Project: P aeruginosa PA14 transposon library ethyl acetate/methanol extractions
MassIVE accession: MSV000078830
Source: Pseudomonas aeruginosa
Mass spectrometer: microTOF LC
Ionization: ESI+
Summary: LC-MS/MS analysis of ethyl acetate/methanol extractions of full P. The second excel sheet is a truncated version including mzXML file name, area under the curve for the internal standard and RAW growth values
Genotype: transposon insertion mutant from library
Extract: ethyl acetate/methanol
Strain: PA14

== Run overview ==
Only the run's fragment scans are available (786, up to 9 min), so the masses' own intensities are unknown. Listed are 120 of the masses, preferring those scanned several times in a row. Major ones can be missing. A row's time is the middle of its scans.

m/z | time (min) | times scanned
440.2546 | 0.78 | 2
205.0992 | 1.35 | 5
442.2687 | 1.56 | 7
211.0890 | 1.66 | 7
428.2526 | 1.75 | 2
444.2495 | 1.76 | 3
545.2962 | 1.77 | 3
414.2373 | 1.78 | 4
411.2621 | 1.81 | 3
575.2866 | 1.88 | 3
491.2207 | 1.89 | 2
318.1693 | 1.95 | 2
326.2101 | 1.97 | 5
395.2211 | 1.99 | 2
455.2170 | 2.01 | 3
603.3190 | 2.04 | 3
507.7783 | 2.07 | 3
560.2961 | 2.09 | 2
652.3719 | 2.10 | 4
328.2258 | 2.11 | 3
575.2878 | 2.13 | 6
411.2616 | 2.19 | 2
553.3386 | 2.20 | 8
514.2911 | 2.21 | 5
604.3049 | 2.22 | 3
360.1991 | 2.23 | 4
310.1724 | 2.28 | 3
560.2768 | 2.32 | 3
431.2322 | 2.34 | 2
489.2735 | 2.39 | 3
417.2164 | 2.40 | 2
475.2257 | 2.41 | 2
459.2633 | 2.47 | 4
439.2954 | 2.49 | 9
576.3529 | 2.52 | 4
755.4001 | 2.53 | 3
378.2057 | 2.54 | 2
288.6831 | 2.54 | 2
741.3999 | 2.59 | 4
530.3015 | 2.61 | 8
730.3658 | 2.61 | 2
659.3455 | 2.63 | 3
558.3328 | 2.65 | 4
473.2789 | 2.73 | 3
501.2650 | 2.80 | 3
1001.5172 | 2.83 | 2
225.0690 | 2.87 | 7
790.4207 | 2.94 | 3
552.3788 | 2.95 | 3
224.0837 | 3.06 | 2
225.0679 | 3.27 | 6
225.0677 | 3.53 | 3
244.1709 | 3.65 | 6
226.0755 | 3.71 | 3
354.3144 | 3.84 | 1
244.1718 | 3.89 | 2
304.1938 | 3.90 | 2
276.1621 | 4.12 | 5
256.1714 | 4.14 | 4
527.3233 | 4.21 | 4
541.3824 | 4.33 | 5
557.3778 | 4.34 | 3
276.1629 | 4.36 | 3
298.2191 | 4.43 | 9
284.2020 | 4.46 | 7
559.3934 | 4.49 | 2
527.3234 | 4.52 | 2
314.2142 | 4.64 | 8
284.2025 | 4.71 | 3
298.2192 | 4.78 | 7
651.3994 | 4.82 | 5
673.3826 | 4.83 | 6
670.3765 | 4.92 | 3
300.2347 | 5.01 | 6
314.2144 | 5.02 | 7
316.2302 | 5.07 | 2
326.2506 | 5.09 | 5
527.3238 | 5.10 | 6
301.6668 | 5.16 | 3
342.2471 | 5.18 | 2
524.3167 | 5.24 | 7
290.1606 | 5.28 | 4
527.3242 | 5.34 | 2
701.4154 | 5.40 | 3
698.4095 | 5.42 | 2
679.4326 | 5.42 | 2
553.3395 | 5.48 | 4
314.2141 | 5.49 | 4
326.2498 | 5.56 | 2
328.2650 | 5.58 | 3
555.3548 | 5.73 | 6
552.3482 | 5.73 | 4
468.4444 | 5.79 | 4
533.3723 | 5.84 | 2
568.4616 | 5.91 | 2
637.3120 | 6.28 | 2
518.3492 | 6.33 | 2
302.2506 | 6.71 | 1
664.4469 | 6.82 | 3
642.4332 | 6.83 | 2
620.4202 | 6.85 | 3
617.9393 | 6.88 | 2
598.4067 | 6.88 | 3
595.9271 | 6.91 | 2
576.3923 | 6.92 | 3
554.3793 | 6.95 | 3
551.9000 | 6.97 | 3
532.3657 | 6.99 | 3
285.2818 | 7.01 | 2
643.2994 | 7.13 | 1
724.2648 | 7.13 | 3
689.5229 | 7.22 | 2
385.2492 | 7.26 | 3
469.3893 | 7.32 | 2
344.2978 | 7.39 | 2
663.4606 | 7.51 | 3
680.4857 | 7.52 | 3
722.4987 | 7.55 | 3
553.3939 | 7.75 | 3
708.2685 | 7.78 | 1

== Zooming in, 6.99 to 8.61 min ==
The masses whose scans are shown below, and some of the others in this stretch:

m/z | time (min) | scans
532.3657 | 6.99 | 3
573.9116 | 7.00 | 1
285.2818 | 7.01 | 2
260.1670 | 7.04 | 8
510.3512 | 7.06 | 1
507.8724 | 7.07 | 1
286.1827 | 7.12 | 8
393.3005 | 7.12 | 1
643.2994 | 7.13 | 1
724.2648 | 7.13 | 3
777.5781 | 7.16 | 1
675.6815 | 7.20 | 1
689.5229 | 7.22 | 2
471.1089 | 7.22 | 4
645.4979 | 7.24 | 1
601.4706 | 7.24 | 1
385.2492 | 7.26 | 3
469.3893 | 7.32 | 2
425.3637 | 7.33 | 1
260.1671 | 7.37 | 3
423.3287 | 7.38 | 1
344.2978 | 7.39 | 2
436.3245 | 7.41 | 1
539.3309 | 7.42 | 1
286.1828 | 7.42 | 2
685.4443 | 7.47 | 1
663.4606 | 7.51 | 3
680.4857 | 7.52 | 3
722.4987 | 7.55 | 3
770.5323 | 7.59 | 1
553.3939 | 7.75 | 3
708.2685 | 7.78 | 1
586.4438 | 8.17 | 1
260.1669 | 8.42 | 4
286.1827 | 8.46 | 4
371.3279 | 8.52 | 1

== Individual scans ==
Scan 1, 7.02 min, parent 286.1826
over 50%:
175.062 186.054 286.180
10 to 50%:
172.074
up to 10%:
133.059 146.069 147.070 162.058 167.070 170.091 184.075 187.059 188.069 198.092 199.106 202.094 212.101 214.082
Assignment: Likely formula C18H23NO2 ([M+H]+, ion C18H24NO2+).
Assigned peaks:
172.074: C11H10NO+
184.075: C12H10NO+
186.054: C11H8NO2+
188.069: C11H10NO2+ loss of C7H14
198.092: C13H12NO+ loss of C5H12O
286.180: C18H24NO2+ (precursor)
Structure candidates for C18H23NO2 [M+H]+, most likely first:
0.11 1-hydroxy-2-(non-1-en-1-yl)quinolin-4-one, CCCCCCCC=Cc1cc(=O)c2ccccc2n1O
0.89 something else

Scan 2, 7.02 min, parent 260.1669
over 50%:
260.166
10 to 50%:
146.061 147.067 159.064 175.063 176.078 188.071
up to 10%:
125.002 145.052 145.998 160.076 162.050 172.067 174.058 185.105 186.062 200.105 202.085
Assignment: [M+H]+ of C16H21NO2; best candidate, uncertain: 2-heptyl-3-hydroxy-4(1H)-Quinolone, CCCCCCCc1nc2ccccc2c(O)c1O. Likely class: Quinolines and derivatives.
Assigned peaks:
146.061: C9H8NO+
160.076: C10H10NO+
188.071: C11H10NO2+ loss of C5H12
200.105: C13H14NO+ loss of C3H8O
202.085: C12H12NO2+ loss of C4H10
260.166: C16H22NO2+ (precursor)
Structure candidates for C16H21NO2 [M+H]+, most likely first:
0.52 2-heptyl-3-hydroxy-4(1H)-Quinolone, CCCCCCCc1nc2ccccc2c(O)c1O
0.48 something else

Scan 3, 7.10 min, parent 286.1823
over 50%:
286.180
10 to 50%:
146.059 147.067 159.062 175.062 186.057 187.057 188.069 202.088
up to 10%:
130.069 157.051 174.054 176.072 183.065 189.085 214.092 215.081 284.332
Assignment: Reads as calcium adduct ion (CaC15H29NNa+).

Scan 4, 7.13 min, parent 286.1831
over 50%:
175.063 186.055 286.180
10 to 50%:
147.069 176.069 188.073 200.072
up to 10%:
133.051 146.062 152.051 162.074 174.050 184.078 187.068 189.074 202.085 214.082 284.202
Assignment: Best ion formula, uncertain: C18H24NO2+.
Assigned peaks:
152.051: C11H6N+
184.078: C12H10NO+
186.055: C11H8NO2+
188.073: C11H10NO2+ loss of C7H14
200.072: C12H10NO2+ loss of C6H14
202.085: C12H12NO2+ loss of C6H12
286.180: C18H24NO2+ (precursor)
Structure candidates for C18H23NO2 [M+H]+, most likely first:
0.38 1-hydroxy-2-(non-1-en-1-yl)quinolin-4-one, CCCCCCCC=Cc1cc(=O)c2ccccc2n1O
0.62 something else

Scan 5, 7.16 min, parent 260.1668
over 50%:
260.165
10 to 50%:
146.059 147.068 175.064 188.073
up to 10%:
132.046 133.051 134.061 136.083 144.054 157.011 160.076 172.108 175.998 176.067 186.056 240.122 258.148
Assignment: [M+H]+ of C16H21NO2; best candidate, uncertain: 2-heptyl-3-hydroxy-4(1H)-Quinolone, CCCCCCCc1nc2ccccc2c(O)c1O.
Assigned peaks:
132.046: C8H6NO+
134.061: C8H8NO+
146.059: C9H8NO+
160.076: C10H10NO+
188.073: C11H10NO2+ loss of C5H12
260.165: C16H22NO2+ (precursor)
Structure candidates for C16H21NO2 [M+H]+, most likely first:
0.65 2-heptyl-3-hydroxy-4(1H)-Quinolone, CCCCCCCc1nc2ccccc2c(O)c1O
0.35 something else

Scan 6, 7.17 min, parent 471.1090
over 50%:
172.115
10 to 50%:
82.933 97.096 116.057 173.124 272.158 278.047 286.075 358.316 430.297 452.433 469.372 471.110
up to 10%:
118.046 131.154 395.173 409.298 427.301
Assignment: Best ion formula, uncertain: C26H16N4NaO4+. Another ion of the same compound would help confirm this. Much of the strong signal is not assigned to this ion.

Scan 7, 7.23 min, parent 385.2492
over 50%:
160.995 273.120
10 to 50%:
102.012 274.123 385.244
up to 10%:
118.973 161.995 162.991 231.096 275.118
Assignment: Likely formula C19H36N4S2 ([M+H]+, ion C19H37N4S2+).
Assigned peaks:
273.120: C11H21N4S2+
385.244: C19H37N4S2+ (precursor)
Structure candidates for C19H36N4S2 [M+H]+, most likely first:
0.10 6-(dioctylamino)-1H-1,3,5-triazine-2,4-dithione, CCCCCCCCN(CCCCCCCC)c1nc(=S)[nH]c(=S)[nH]1
0.06 6-[bis(2-ethylhexyl)amino]-1H-1,3,5-triazine-2,4-dithione, CCCCC(CC)CN(CC(CC)CCCC)c1nc(=S)[nH]c(=S)[nH]1
0.84 something else

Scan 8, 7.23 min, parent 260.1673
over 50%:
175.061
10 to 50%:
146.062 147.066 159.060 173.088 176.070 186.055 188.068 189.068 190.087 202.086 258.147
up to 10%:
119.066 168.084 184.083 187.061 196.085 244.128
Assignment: Likely formula C16H21NO2 ([M+H]+, ion C16H22NO2+).
Assigned peaks:
176.070: C10H10NO2+ loss of C6H12
190.087: C11H12NO2+ loss of C5H10
202.086: C12H12NO2+ loss of C4H10
Structure candidates for C16H21NO2 [M+H]+, most likely first:
0.37 2-heptyl-3-hydroxy-4(1H)-Quinolone, CCCCCCCc1nc2ccccc2c(O)c1O
0.63 something else

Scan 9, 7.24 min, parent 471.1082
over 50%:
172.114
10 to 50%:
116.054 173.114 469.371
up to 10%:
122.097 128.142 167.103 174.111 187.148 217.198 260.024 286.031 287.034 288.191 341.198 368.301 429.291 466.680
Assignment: The ion is C26H16N4NaO4+. Another ion of the same compound would help confirm this.

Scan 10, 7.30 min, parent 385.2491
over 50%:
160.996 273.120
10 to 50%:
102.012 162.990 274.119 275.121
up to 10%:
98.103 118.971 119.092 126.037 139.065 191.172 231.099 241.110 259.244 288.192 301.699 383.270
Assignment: Likely formula C19H36N4S2 ([M+H]+, ion C19H37N4S2+).
Assigned peaks:
126.037: C6H8NS+
231.099: C10H19N2S2+
273.120: C11H21N4S2+
Structure candidates for C19H36N4S2 [M+H]+, most likely first:
0.10 6-(dioctylamino)-1H-1,3,5-triazine-2,4-dithione, CCCCCCCCN(CCCCCCCC)c1nc(=S)[nH]c(=S)[nH]1
0.06 6-[bis(2-ethylhexyl)amino]-1H-1,3,5-triazine-2,4-dithione, CCCCC(CC)CN(CC(CC)CCCC)c1nc(=S)[nH]c(=S)[nH]1
0.84 something else

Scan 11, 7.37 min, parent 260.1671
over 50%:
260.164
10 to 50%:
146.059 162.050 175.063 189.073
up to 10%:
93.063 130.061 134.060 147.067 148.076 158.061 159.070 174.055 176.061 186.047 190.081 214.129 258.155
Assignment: [M+H]+ of C16H21NO2; a weak lead is 2-heptyl-3-hydroxy-4(1H)-Quinolone, CCCCCCCc1nc2ccccc2c(O)c1O or something close to it. Likely class: Quinolines and derivatives.
Assigned peaks:
134.060: C8H8NO+
146.059: C9H8NO+
148.076: C9H10NO+
158.061: C10H8NO+
174.055: C10H8NO2+ loss of C6H14
260.164: C16H22NO2+ (precursor)
Structure candidates for C16H21NO2 [M+H]+, most likely first:
0.36 2-heptyl-3-hydroxy-4(1H)-Quinolone, CCCCCCCc1nc2ccccc2c(O)c1O
0.64 something else

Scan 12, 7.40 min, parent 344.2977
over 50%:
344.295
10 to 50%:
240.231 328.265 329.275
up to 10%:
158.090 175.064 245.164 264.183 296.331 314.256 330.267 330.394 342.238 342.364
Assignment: Best ion formula, uncertain: C23H38NO+. A better scan would help confirm this.

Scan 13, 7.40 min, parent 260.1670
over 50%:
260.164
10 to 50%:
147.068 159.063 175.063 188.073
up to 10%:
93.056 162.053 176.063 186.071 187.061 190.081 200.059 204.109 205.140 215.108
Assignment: [M+H]+ of C16H21NO2; best candidate, uncertain: 2-heptyl-3-hydroxy-4(1H)-Quinolone, CCCCCCCc1nc2ccccc2c(O)c1O.
Assigned peaks:
162.053: C9H8NO2+ loss of C7H14
215.108: C14H15O2+ loss of C2H7N
260.164: C16H22NO2+ (precursor)
Structure candidates for C16H21NO2 [M+H]+, most likely first:
0.67 2-heptyl-3-hydroxy-4(1H)-Quinolone, CCCCCCCc1nc2ccccc2c(O)c1O
0.33 something else

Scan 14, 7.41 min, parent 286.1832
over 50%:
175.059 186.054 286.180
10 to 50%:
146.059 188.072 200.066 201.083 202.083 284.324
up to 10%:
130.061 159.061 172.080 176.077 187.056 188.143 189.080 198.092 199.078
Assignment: Best ion formula, uncertain: C18H24NO2+.

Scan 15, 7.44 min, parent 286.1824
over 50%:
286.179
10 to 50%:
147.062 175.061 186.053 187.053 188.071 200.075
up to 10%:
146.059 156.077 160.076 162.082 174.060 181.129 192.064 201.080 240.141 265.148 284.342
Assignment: Best ion formula, uncertain: C18H24NO2+. A better scan would help confirm this. Much of the strong signal is not assigned to this ion.

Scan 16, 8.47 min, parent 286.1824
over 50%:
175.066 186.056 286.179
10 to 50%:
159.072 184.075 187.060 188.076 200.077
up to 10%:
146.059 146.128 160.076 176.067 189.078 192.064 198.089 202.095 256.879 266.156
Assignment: Reads as calcium adduct ion (CaC15H29NNa+).

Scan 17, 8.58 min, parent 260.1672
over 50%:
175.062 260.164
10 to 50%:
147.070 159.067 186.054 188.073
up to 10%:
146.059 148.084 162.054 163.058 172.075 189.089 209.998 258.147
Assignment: Reads as calcium adduct ion (CaC15H26N+).

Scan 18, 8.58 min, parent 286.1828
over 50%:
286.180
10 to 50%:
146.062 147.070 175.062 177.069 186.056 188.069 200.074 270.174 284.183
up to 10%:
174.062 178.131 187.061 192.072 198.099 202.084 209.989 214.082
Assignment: Best ion formula, uncertain: C18H24NO2+. A better scan would help confirm this.

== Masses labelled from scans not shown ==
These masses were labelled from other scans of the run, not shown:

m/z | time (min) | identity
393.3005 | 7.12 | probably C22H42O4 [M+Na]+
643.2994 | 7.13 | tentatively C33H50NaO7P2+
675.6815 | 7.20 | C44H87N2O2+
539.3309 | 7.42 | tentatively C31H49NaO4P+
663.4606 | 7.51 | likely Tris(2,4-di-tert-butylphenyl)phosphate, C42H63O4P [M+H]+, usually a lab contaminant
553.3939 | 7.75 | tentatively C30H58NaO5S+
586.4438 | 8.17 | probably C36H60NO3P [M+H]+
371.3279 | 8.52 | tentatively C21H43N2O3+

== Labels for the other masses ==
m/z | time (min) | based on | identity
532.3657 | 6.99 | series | likely an ethoxylated polymer, one of a series 44.026 Da apart in neutral mass
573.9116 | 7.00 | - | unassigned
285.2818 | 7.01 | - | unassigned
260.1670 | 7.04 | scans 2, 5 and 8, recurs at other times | tentatively 2-heptyl-3-hydroxy-4(1H)-Quinolone, C16H21NO2 [M+H]+ (perhaps background, or a peak's tail)
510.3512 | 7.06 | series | likely an ethoxylated polymer, one of a series 44.026 Da apart in neutral mass
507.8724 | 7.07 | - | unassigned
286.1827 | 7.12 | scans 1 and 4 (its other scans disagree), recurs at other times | probably C18H23NO2 [M+H]+ (perhaps background, or a peak's tail)
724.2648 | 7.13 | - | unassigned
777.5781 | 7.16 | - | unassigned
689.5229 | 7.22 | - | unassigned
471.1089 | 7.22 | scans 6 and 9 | tentatively C26H16N4NaO4+ (the spectrum may be mixed)
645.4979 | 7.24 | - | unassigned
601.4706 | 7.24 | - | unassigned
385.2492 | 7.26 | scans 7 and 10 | probably C19H36N4S2 [M+H]+
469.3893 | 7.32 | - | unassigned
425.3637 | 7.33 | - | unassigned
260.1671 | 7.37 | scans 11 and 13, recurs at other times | tentatively 2-heptyl-3-hydroxy-4(1H)-Quinolone or an isomer, C16H21NO2 [M+H]+ (perhaps background, or a peak's tail)
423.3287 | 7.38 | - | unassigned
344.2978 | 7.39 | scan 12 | tentatively C23H38NO+
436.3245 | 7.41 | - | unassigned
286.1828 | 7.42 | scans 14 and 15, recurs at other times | tentatively C18H24NO2+ (perhaps background, or a peak's tail)
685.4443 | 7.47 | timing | probably [M+Na]+ of the molecule that gives 663.4606 (likely Tris(2,4-di-tert-butylphenyl)phosphate), usually a lab contaminant
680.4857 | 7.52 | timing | probably [M+NH4]+ of the molecule that gives 663.4606 (likely Tris(2,4-di-tert-butylphenyl)phosphate), usually a lab contaminant
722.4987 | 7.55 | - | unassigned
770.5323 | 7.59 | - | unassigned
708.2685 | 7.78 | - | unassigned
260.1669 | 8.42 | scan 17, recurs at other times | probably a calcium adduct ion (perhaps background, or a peak's tail)
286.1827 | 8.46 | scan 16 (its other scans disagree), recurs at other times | probably a calcium adduct ion (perhaps background, or a peak's tail)

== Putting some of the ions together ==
- At 7.51 min, 3 masses probably come from one molecule, likely Tris(2,4-di-tert-butylphenyl)phosphate (C42H63O4P), usually a lab contaminant: 663.4606 [M+H]+, 685.4443 [M+Na]+ and 680.4857 [M+NH4]+.